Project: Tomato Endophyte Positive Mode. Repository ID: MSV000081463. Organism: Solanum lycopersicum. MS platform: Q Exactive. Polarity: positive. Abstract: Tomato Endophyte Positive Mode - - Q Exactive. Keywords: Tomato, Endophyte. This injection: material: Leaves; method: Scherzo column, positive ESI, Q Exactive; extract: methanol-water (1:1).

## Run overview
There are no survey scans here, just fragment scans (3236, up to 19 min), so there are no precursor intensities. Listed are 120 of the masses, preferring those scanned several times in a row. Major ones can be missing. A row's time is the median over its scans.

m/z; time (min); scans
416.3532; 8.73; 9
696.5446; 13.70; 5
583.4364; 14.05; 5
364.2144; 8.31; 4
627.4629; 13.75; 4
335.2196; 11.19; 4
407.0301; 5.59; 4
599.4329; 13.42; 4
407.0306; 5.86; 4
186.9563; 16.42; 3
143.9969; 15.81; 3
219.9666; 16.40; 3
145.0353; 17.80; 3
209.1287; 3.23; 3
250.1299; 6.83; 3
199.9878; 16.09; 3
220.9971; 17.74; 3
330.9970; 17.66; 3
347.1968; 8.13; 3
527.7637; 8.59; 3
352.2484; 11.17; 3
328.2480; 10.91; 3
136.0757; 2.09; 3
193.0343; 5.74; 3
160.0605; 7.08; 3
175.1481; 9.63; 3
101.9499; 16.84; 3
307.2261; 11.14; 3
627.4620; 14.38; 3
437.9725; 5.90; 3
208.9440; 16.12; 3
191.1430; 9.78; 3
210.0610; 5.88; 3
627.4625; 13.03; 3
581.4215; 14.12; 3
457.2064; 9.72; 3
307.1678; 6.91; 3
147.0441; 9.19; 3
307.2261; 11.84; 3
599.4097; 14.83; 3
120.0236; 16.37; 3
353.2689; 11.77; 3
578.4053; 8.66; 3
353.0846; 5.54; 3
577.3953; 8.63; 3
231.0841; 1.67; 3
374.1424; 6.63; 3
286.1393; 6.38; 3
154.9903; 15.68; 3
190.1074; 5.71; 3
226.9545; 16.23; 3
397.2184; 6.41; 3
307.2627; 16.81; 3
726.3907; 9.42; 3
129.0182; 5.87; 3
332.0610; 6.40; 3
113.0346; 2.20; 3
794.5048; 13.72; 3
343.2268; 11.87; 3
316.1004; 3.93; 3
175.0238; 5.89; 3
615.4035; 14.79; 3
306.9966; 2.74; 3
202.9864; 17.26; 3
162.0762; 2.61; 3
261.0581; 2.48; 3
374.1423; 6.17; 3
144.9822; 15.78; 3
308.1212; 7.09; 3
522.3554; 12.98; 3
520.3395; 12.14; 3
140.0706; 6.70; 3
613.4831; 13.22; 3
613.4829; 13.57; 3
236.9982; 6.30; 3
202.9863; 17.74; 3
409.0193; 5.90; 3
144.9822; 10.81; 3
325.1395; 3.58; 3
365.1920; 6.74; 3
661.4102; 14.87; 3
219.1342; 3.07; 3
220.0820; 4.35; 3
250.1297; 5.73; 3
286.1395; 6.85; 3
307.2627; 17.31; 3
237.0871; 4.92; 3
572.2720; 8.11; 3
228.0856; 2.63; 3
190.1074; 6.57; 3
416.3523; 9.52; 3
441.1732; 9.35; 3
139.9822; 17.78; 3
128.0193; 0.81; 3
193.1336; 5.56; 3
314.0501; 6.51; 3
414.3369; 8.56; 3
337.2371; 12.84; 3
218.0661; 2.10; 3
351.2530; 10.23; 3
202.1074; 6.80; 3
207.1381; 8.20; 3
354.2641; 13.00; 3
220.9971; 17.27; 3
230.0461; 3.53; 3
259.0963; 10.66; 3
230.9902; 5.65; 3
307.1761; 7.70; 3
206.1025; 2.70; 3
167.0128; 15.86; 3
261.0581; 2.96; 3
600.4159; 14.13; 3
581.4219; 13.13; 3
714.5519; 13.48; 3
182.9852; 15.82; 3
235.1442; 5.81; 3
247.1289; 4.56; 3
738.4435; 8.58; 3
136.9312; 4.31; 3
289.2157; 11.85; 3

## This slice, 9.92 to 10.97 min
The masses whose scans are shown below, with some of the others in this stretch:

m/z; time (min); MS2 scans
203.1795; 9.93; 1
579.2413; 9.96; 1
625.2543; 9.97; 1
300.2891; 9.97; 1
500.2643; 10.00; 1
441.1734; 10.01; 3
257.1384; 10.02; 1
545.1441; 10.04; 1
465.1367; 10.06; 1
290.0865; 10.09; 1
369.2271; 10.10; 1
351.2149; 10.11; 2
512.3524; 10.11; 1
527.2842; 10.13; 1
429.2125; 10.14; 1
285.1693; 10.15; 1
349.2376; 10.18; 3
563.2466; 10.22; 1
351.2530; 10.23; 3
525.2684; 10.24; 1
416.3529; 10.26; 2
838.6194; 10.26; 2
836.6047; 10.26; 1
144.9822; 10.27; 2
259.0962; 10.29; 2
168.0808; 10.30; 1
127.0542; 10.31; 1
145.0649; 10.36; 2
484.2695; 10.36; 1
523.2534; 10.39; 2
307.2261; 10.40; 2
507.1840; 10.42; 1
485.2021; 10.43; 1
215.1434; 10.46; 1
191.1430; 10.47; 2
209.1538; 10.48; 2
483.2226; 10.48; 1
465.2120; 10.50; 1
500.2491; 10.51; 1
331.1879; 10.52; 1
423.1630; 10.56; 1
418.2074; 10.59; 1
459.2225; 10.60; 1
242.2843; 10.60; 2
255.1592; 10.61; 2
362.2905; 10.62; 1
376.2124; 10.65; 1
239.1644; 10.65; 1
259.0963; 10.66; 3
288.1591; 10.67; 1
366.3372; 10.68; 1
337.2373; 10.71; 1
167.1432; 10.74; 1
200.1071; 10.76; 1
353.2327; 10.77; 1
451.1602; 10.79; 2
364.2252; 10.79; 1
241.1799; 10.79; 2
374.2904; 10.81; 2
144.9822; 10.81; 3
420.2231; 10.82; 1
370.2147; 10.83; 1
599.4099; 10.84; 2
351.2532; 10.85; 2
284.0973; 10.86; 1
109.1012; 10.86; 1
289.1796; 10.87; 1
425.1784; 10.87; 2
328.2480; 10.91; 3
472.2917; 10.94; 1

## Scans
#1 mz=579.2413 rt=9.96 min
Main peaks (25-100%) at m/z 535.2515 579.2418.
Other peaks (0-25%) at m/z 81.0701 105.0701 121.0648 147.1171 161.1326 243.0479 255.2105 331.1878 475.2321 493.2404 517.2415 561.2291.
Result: C27H40NaO12+; most likely C27H40O12 as [M+Na]+. No structure assigned.
Peaks:
81.0701 C6H9+
105.0701 C8H9+
121.0648 C8H9O+
147.1171 C11H15+
161.1326 C12H17+
243.0479 C8H12NaO7+
255.2105 C19H27+
331.1878 C18H28NaO4+
493.2404 C24H38NaO9+ (C3H2O3 lost)
517.2415 C26H38NaO9+ (CH2O3 lost)
535.2515 C26H40NaO10+ (CO2 lost)
561.2291 C27H38NaO11+ (H2O lost)
579.2418 precursor

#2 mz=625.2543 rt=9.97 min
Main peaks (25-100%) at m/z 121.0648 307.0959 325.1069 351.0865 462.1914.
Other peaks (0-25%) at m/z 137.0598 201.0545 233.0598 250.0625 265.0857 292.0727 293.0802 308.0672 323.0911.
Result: [M+H]+ of C36H36N2O8; best candidate, uncertain: Grossamide or its isomer, COc1cc(C2Oc3c(OC)cc(C=CC(=O)NCCc4ccc(O)cc4)cc3C2C(=O)NCCc2ccc(O)cc2)ccc1O.
Chance of each structure for C36H36N2O8 [M+H]+:
54% Grossamide or its isomer, COc1cc(C2Oc3c(OC)cc(C=CC(=O)NCCc4ccc(O)cc4)cc3C2C(=O)NCCc2ccc(O)cc2)ccc1O
3% COc1cc(C=C(C(=O)NCCc2ccc(O)cc2)C(=Cc2ccc(O)c(OC)c2)C(=O)NCCc2ccc(O)cc2)ccc1O
43% not listed
Peaks:
121.0648 C8H9O+
137.0598 C8H9O2+
201.0545 C12H9O3+
233.0598 C16H9O2+
265.0857 C17H13O3+
292.0727 C18H12O4+•
293.0802 C18H13O4+
307.0959 C19H15O4+
308.0672 C18H12O5+•
323.0911 C19H15O5+
325.1069 C19H17O5+
351.0865 C20H15O6+
462.1914 C27H28NO6+ (C9H9NO2 lost)

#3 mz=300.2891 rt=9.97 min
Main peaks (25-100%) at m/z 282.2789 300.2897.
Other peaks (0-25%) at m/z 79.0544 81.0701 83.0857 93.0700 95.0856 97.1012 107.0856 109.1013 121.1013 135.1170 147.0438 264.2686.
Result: C18H38NO2+; most likely C18H37NO2 as [M+H]+. No structure assigned.
Peaks:
79.0544 C6H7+
81.0701 C6H9+
83.0857 C6H11+
93.0700 C7H9+
95.0856 C7H11+
97.1012 C7H13+
107.0856 C8H11+
109.1013 C8H13+
121.1013 C9H13+
135.1170 C10H15+
264.2686 C18H34N+ (2 H2O lost)
282.2789 C18H36NO+ (H2O lost)
300.2897 precursor

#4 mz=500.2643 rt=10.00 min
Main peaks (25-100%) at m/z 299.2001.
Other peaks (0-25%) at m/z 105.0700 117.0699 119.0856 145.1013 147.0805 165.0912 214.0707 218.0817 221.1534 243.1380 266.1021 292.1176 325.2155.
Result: The ion is C28H38NO7+.
Peaks:
105.0700 C8H9+
117.0699 C9H9+
119.0856 C9H11+
145.1013 C11H13+
147.0805 C10H11O+
165.0912 C10H13O2+
214.0707 C9H12NO5+
218.0817 C12H12NO3+
221.1534 C14H21O2+
243.1380 C16H19O2+
266.1021 C13H16NO5+
292.1176 C15H18NO5+
299.2001 C20H27O2+
325.2155 C22H29O2+ (C6H9NO5 lost)

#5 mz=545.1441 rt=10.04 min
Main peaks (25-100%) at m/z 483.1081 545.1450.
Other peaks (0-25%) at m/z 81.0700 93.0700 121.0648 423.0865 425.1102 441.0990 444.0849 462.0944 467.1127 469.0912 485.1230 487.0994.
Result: Best ion formula, uncertain: C30H25O10+.
Peaks:
81.0700 C6H9+
93.0700 C7H9+
121.0648 C8H9O+
423.0865 C26H15O6+ (C4H10O4 lost)
441.0990 C26H17O7+ (C4H8O3 lost)
444.0849 C25H16O8+•
462.0944 C25H18O9+•
467.1127 C28H19O7+ (C2H6O3 lost)
469.0912 C27H17O8+ (C3H8O2 lost)
483.1081 C28H19O8+ (C2H6O2 lost)
485.1230 C28H21O8+ (C2H4O2 lost)
545.1450 precursor

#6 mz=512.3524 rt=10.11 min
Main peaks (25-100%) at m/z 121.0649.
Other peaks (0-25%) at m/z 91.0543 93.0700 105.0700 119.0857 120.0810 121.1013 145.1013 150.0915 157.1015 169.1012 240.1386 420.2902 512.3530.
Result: Ranked ion formulas (unconfirmed): C35H46NO2+, score 0.88. Assuming C35H46NO2+: assigned ions: 420.2902 C28H38NO2+, 240.1386 C16H18NO+, 169.1012 C13H13+, 157.1015 C12H13+, 150.0915 C9H12NO+, 145.1013 C11H13+, 121.1013 C9H13+, 121.0649 C8H9O+, 120.0810 C8H10N+, 119.0857 C9H11+, 105.0700 C8H9+, 93.0700 C7H9+, 91.0543 C7H7+.

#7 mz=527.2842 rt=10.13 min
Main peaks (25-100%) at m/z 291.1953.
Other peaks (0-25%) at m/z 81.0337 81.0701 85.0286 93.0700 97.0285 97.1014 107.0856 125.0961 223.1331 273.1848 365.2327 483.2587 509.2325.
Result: The ion is C27H43O10+.
Peaks:
81.0337 C5H5O+
81.0701 C6H9+
85.0286 C4H5O2+
93.0700 C7H9+
97.0285 C5H5O2+
97.1014 C7H13+
107.0856 C8H11+
125.0961 C8H13O+
223.1331 C13H19O3+
273.1848 C18H25O2+
291.1953 C18H27O3+
365.2327 C21H33O5+ (C6H10O5 lost)
483.2587 C25H39O9+ (C2H4O lost)

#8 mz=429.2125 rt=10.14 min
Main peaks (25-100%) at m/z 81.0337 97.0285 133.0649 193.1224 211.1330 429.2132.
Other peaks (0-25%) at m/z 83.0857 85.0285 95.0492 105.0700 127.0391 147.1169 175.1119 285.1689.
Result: The ion is C21H33O9+.
Peaks:
81.0337 C5H5O+
83.0857 C6H11+
85.0285 C4H5O2+
95.0492 C6H7O+
97.0285 C5H5O2+
105.0700 C8H9+
127.0391 C6H7O3+
133.0649 C9H9O+
147.1169 C11H15+
175.1119 C12H15O+
193.1224 C12H17O2+
211.1330 C12H19O3+
285.1689 C15H25O5+ (C6H8O4 lost)
429.2132 precursor

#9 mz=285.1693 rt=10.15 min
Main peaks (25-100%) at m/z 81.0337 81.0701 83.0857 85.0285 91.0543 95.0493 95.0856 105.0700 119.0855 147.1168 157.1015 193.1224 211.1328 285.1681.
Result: The ion is C15H25O5+. Likely class: Fatty Acyls.
Peaks:
81.0337 C5H5O+
81.0701 C6H9+
83.0857 C6H11+
85.0285 C4H5O2+
91.0543 C7H7+ (C8H18O5 lost)
95.0493 C6H7O+ (C9H18O4 lost)
95.0856 C7H11+ (C8H14O5 lost)
105.0700 C8H9+ (C7H16O5 lost)
119.0855 C9H11+ (C6H14O5 lost)
147.1168 C11H15+ (C4H10O5 lost)
157.1015 C12H13+
193.1224 C12H17O2+ (C3H8O3 lost)
211.1328 C12H19O3+ (C3H6O2 lost)
285.1681 precursor

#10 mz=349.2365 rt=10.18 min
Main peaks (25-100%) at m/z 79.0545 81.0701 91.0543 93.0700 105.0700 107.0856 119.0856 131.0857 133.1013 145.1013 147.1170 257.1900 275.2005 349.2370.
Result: Tentatively the lipid MG 18:4;O (C21H34O5, [M+H-H2O]+).
Peaks:
79.0545 C6H7+
81.0701 C6H9+
91.0543 C7H7+
93.0700 C7H9+
105.0700 C8H9+
107.0856 C8H11+
119.0856 C9H11+
131.0857 C10H11+
133.1013 C10H13+
145.1013 C11H13+
147.1170 C11H15+
257.1900 C18H25O+ (C3H8O3 lost)
275.2005 C18H27O2+ (C3H6O2 lost)
349.2370 precursor

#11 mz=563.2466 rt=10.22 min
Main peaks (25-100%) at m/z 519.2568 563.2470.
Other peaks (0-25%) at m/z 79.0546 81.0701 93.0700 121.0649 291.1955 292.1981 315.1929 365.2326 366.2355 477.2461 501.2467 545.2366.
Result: C27H40NaO11+; most likely C27H40O11 as [M+Na]+. No structure assigned.
Peaks:
79.0546 C6H7+
81.0701 C6H9+
93.0700 C7H9+
121.0649 C8H9O+
291.1955 C18H27O3+
315.1929 C18H28NaO3+
365.2326 C21H33O5+ (C6H7NaO6 lost)
477.2461 C24H38NaO8+ (C3H2O3 lost)
501.2467 C26H38NaO8+ (CH2O3 lost)
519.2568 C26H40NaO9+ (CO2 lost)
545.2366 C27H38NaO10+ (H2O lost)
563.2470 precursor

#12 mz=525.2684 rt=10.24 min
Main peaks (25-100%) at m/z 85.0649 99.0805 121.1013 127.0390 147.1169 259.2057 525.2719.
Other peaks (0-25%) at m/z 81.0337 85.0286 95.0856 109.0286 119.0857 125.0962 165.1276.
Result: The ion is C27H41O10+.
Peaks:
81.0337 C5H5O+
85.0286 C4H5O2+
85.0649 C5H9O+
95.0856 C7H11+
99.0805 C6H11O+
109.0286 C6H5O2+
119.0857 C9H11+
121.1013 C9H13+
125.0962 C8H13O+
127.0390 C6H7O3+
147.1169 C11H15+
165.1276 C11H17O+
259.2057 C18H27O+
525.2719 precursor

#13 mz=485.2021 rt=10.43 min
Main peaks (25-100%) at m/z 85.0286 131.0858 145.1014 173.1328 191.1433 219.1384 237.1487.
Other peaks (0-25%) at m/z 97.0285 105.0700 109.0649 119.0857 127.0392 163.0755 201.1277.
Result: C23H33O11+; most likely C23H32O11 as [M+H]+. No structure assigned.
Peaks:
85.0286 C4H5O2+
97.0285 C5H5O2+
105.0700 C8H9+
109.0649 C7H9O+
119.0857 C9H11+
127.0392 C6H7O3+
131.0858 C10H11+
145.1014 C11H13+
163.0755 C10H11O2+
173.1328 C13H17+
191.1433 C13H19O+
201.1277 C14H17O+
219.1384 C14H19O2+
237.1487 C14H21O3+

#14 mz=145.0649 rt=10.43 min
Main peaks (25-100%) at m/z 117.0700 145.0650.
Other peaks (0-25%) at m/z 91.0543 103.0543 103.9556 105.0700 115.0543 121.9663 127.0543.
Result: The ion is C10H9O+.
Peaks:
91.0543 C7H7+ (C3H2O lost)
103.0543 C8H7+ (C2H2O lost)
115.0543 C9H7+ (CH2O lost)
117.0700 C9H9+ (CO lost)
127.0543 C10H7+ (H2O lost)
145.0650 precursor

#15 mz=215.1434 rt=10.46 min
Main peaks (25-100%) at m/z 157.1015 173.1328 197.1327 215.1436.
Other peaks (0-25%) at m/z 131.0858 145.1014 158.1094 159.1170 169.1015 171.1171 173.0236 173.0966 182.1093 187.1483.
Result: The ion is C15H19O+. Likely class: Prenol lipids.
Peaks:
131.0858 C10H11+ (C5H8O lost)
145.1014 C11H13+ (C4H6O lost)
157.1015 C12H13+ (C3H6O lost)
158.1094 C12H14+•
159.1170 C12H15+ (C3H4O lost)
169.1015 C13H13+ (C2H6O lost)
171.1171 C13H15+ (C2H4O lost)
173.0966 C12H13O+ (C3H6 lost)
173.1328 C13H17+ (C2H2O lost)
182.1093 C14H14+•
187.1483 C14H19+ (CO lost)
197.1327 C15H17+ (H2O lost)
215.1436 precursor

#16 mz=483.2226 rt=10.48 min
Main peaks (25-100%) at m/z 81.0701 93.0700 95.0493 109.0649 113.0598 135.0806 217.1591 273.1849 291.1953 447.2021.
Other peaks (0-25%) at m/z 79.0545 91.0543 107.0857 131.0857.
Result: The ion is C24H35O10+.
Peaks:
79.0545 C6H7+
81.0701 C6H9+
91.0543 C7H7+
93.0700 C7H9+
95.0493 C6H7O+
107.0857 C8H11+
109.0649 C7H9O+
113.0598 C6H9O2+
131.0857 C10H11+
135.0806 C9H11O+
217.1591 C15H21O+
273.1849 C18H25O2+
291.1953 C18H27O3+ (C6H8O7 lost)
447.2021 C24H31O8+ (2 H2O lost)

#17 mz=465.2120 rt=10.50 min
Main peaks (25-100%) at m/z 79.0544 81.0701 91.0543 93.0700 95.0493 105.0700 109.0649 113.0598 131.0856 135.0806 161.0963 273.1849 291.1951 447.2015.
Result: The ion is C24H33O9+.
Peaks:
79.0544 C6H7+
81.0701 C6H9+
91.0543 C7H7+
93.0700 C7H9+
95.0493 C6H7O+
105.0700 C8H9+
109.0649 C7H9O+
113.0598 C6H9O2+
131.0856 C10H11+
135.0806 C9H11O+
161.0963 C11H13O+
273.1849 C18H25O2+ (C6H8O7 lost)
291.1951 C18H27O3+ (C6H6O6 lost)
447.2015 C24H31O8+ (H2O lost)

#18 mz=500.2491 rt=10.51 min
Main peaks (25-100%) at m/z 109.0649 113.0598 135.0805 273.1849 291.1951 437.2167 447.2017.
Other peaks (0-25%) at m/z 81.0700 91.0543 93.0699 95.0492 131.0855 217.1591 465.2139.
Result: C24H38NO10+; most likely C24H34O10 as [M+NH4]+. No structure assigned.
Peaks:
81.0700 C6H9+
91.0543 C7H7+
93.0699 C7H9+
95.0492 C6H7O+
109.0649 C7H9O+
113.0598 C6H9O2+
131.0855 C10H11+
135.0805 C9H11O+
217.1591 C15H21O+
273.1849 C18H25O2+
291.1951 C18H27O3+
437.2167 C23H33O8+ (CH5NO2 lost)
447.2017 C24H31O8+ (2 H2O + NH3 lost)
465.2139 C24H33O9+ (H2O + NH3 lost)

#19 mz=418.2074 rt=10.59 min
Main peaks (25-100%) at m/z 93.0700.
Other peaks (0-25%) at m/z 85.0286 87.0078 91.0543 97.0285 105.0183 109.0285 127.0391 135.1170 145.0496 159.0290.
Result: C19H32NO9+; most likely C19H28O9 as [M+NH4]+. No structure assigned.
Peaks:
85.0286 C4H5O2+
87.0078 C3H3O3+
91.0543 C7H7+
93.0700 C7H9+
97.0285 C5H5O2+
105.0183 C3H5O4+
109.0285 C6H5O2+
127.0391 C6H7O3+
135.1170 C10H15+
145.0496 C6H9O4+
159.0290 C6H7O5+

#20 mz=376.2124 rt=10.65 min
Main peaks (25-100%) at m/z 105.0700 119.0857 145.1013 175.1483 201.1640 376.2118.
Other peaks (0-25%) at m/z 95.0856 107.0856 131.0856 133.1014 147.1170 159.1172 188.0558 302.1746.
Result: C21H30NO5+; most likely C21H29NO5 as [M+H]+. No structure assigned.
Peaks:
95.0856 C7H11+
105.0700 C8H9+
107.0856 C8H11+
119.0857 C9H11+
131.0856 C10H11+
133.1014 C10H13+
145.1013 C11H13+
147.1170 C11H15+
159.1172 C12H15+
175.1483 C13H19+
188.0558 C7H10NO5+ (C14H20 lost)
201.1640 C15H21+ (C6H9NO5 lost)
302.1746 C18H24NO3+ (C3H6O2 lost)
376.2118 precursor

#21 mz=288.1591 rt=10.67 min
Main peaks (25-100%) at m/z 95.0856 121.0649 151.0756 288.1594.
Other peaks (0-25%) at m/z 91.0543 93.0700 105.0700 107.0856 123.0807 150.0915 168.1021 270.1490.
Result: The ion is C17H22NO3+. Likely class: Phenols.
Peaks:
91.0543 C7H7+ (C10H15NO3 lost)
93.0700 C7H9+ (C10H13NO3 lost)
95.0856 C7H11+ (C10H11NO3 lost)
105.0700 C8H9+ (C9H13NO3 lost)
107.0856 C8H11+ (C9H11NO3 lost)
121.0649 C8H9O+ (C9H13NO2 lost)
123.0807 C8H11O+ (C9H11NO2 lost)
150.0915 C9H12NO+ (C8H10O2 lost)
151.0756 C9H11O2+ (C8H11NO lost)
168.1021 C9H14NO2+ (C8H8O lost)
270.1490 C17H20NO2+ (H2O lost)
288.1594 precursor

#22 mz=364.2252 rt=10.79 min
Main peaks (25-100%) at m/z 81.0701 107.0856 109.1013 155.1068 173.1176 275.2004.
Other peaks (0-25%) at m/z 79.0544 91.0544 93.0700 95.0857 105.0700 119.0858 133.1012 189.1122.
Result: Best ion formula, uncertain: C18H35ClNO4+.
Peaks:
79.0544 C6H7+
81.0701 C6H9+
91.0544 C7H7+
93.0700 C7H9+
95.0857 C7H11+
105.0700 C8H9+
107.0856 C8H11+
109.1013 C8H13+
119.0858 C9H11+
133.1012 C10H13+
155.1068 C9H15O2+
173.1176 C9H17O3+ (C9H18ClNO lost)
189.1122 C9H17O4+ (C9H18ClN lost)

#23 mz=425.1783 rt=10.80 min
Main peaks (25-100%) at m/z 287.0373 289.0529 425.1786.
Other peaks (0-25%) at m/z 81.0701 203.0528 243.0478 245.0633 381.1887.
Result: C19H30NaO9+; most likely C19H30O9 as [M+Na]+. No structure assigned.
Chance of each structure for C19H30O9 [M+Na]+:
49% C=CC(C)(CCC=C(C)C)OC1OC(COC(=O)CC(=O)O)C(O)C(O)C1O
18% CC(C)=CCCC(C)=CCOC1OC(COC(=O)CC(=O)O)C(O)C(O)C1O
33% not listed
Peaks:
81.0701 C6H9+
203.0528 C6H12NaO6+
243.0478 C8H12NaO7+ (C11H18O2 lost)
245.0633 C8H14NaO7+ (C11H16O2 lost)
287.0373 C9H12NaO9+ (C10H18 lost)
289.0529 C9H14NaO9+ (C10H16 lost)
381.1887 C18H30NaO7+ (CO2 lost)
425.1786 precursor

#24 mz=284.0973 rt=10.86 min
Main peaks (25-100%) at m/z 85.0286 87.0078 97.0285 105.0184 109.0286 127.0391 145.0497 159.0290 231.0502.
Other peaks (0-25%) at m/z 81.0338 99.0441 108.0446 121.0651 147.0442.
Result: C9H18NO9+; most likely C9H14O9 as [M+NH4]+. No structure assigned.
Chance of each structure for C9H14O9 [M+NH4]+:
38% O=C(O)CC(=O)OCC1OC(O)C(O)C(O)C1O
62% not listed
Peaks:
81.0338 C5H5O+
85.0286 C4H5O2+ (C5H13NO7 lost)
87.0078 C3H3O3+ (C6H15NO6 lost)
97.0285 C5H5O2+
99.0441 C5H7O2+ (C4H11NO7 lost)
105.0184 C3H5O4+ (C6H13NO5 lost)
109.0286 C6H5O2+
121.0651 C8H9O+
127.0391 C6H7O3+
145.0497 C6H9O4+ (C3H9NO5 lost)
159.0290 C6H7O5+
231.0502 C9H11O7+ (2 H2O + NH3 lost)

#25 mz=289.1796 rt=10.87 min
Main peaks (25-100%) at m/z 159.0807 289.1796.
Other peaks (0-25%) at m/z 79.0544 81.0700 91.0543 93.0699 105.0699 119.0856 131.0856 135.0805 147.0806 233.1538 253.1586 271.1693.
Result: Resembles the [M+H-H2O]+ spectrum of 12,15-dihydroxy-7-methyl-8-oxabicyclo[11.3.0]hexadeca-2,10-dien-9-one (CC1CCCC=CC2CC(O)CC2C(O)C=CC(=O)O1, m/z 263.1642); the precursor differs by +C2H2. That gives C18H25O3+. Treat the relationship as a lead only.
Peaks:
79.0544 C6H7+
81.0700 C6H9+
91.0543 C7H7+ (C11H18O3 lost)
93.0699 C7H9+ (C11H16O3 lost)
105.0699 C8H9+ (C10H16O3 lost)
119.0856 C9H11+ (C9H14O3 lost)
131.0856 C10H11+ (C8H14O3 lost)
135.0805 C9H11O+ (C9H14O2 lost)
147.0806 C10H11O+ (C8H14O2 lost)
159.0807 C11H11O+ (C7H14O2 lost)
253.1586 C18H21O+ (2 H2O lost)
271.1693 C18H23O2+ (H2O lost)
289.1796 precursor

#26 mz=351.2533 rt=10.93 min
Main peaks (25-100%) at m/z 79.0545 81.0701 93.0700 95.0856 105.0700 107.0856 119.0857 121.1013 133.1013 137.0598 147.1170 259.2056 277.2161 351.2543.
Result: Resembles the [M+H]+ spectrum of FA 18:3;O (m/z 295.2268); the precursor differs by +C3H4O. That gives C21H34O4 ([M+H]+). The scaffold is a hypothesis.
Peaks:
79.0545 C6H7+
81.0701 C6H9+
93.0700 C7H9+
95.0856 C7H11+
105.0700 C8H9+
107.0856 C8H11+
119.0857 C9H11+
121.1013 C9H13+
133.1013 C10H13+
137.0598 C8H9O2+
147.1170 C11H15+
259.2056 C18H27O+ (C3H8O3 lost)
277.2161 C18H29O2+ (C3H6O2 lost)
351.2543 precursor

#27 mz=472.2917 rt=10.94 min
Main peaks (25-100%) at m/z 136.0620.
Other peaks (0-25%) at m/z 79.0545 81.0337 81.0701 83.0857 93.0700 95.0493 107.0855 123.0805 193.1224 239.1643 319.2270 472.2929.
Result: C25H38N5O4+; most likely C25H37N5O4 as [M+H]+. No structure assigned.
Peaks:
79.0545 C6H7+
81.0337 C5H5O+
81.0701 C6H9+
83.0857 C6H11+
93.0700 C7H9+
95.0493 C6H7O+
107.0855 C8H11+
123.0805 C8H11O+
136.0620 C5H6N5+
193.1224 C12H17O2+
239.1643 C14H23O3+
319.2270 C20H31O3+ (C5H7N5O lost)
472.2929 precursor

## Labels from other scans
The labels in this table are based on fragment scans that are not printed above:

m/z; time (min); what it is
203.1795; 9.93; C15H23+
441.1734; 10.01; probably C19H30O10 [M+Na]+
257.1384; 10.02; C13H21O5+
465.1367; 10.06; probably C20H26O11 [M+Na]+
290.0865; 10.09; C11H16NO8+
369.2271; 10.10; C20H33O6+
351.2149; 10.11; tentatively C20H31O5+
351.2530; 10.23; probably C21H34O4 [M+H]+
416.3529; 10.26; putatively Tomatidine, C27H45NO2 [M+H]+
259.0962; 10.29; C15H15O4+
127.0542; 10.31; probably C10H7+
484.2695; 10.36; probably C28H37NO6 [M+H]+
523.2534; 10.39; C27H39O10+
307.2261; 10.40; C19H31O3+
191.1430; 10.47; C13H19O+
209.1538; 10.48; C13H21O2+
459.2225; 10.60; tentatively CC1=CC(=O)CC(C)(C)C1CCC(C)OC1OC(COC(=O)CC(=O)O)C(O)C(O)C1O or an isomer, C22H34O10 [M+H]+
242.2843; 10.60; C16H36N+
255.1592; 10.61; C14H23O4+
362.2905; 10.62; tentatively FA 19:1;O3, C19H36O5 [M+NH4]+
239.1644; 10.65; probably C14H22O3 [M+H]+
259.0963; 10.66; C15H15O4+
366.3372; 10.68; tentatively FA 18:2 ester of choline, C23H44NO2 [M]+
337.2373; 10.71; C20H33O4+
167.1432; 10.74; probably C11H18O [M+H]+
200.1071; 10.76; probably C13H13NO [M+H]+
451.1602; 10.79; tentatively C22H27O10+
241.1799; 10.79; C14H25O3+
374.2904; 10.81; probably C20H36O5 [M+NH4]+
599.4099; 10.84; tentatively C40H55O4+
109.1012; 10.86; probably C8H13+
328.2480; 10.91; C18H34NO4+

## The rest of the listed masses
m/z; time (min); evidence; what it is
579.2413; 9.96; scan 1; probably C27H40O12 [M+Na]+
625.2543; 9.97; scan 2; tentatively Grossamide or its isomer, C36H36N2O8 [M+H]+
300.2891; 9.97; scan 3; probably C18H37NO2 [M+H]+
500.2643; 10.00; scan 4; C28H38NO7+
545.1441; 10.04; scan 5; tentatively C30H25O10+
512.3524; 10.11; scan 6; no label
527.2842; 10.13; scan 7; C27H43O10+
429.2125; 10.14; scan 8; C21H33O9+
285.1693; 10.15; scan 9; C15H25O5+
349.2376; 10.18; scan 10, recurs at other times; tentatively MG 18:4;O, C21H34O5 [M+H-H2O]+ (perhaps background, or a peak's tail)
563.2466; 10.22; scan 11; probably C27H40O11 [M+Na]+
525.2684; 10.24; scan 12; C27H41O10+
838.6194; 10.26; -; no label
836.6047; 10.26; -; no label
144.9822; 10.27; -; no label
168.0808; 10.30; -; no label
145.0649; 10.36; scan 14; C10H9O+
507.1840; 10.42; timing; probably [M+Na]+ of the molecule that gives 485.2021 (C23H32O11)
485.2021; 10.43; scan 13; probably C23H32O11 [M+H]+
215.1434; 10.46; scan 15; C15H19O+
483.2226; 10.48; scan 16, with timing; probably [M+H]+ of the molecule that gives 500.2491 (C24H34O10)
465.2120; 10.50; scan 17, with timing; probably [M+H-H2O]+ of the molecule that gives 500.2491 (C24H34O10)
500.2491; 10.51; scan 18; probably C24H34O10 [M+NH4]+
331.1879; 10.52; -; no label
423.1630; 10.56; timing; probably [M+Na]+ of the molecule that gives 418.2074 (C19H28O9)
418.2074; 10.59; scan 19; probably C19H28O9 [M+NH4]+
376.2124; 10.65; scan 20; probably C21H29NO5 [M+H]+
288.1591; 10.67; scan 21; C17H22NO3+
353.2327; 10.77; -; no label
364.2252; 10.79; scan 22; tentatively C18H35ClNO4+
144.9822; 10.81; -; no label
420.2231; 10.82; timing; probably [M+NH4]+ of the molecule that gives 425.1784 (C19H30O9)
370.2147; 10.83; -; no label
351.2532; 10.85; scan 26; probably C21H34O4 [M+H]+
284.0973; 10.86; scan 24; probably C9H14O9 [M+NH4]+
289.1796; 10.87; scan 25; C18H25O3+
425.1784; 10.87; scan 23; probably C19H30O9 [M+Na]+
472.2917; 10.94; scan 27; probably C25H37N5O4 [M+H]+

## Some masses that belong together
- At 10.43 min, 2 masses probably come from one molecule, C23H32O11: 485.2021 [M+H]+ and 507.1840 [M+Na]+.
- At 10.51 min, 3 masses probably come from one molecule, C24H34O10: 500.2491 [M+NH4]+, 483.2226 [M+H]+ and 465.2120 [M+H-H2O]+.
- At 10.59 min, 2 masses probably come from one molecule, C19H28O9: 418.2074 [M+NH4]+ and 423.1630 [M+Na]+.
- At 10.87 min, 2 masses probably come from one molecule, C19H30O9: 425.1784 [M+Na]+ and 420.2231 [M+NH4]+.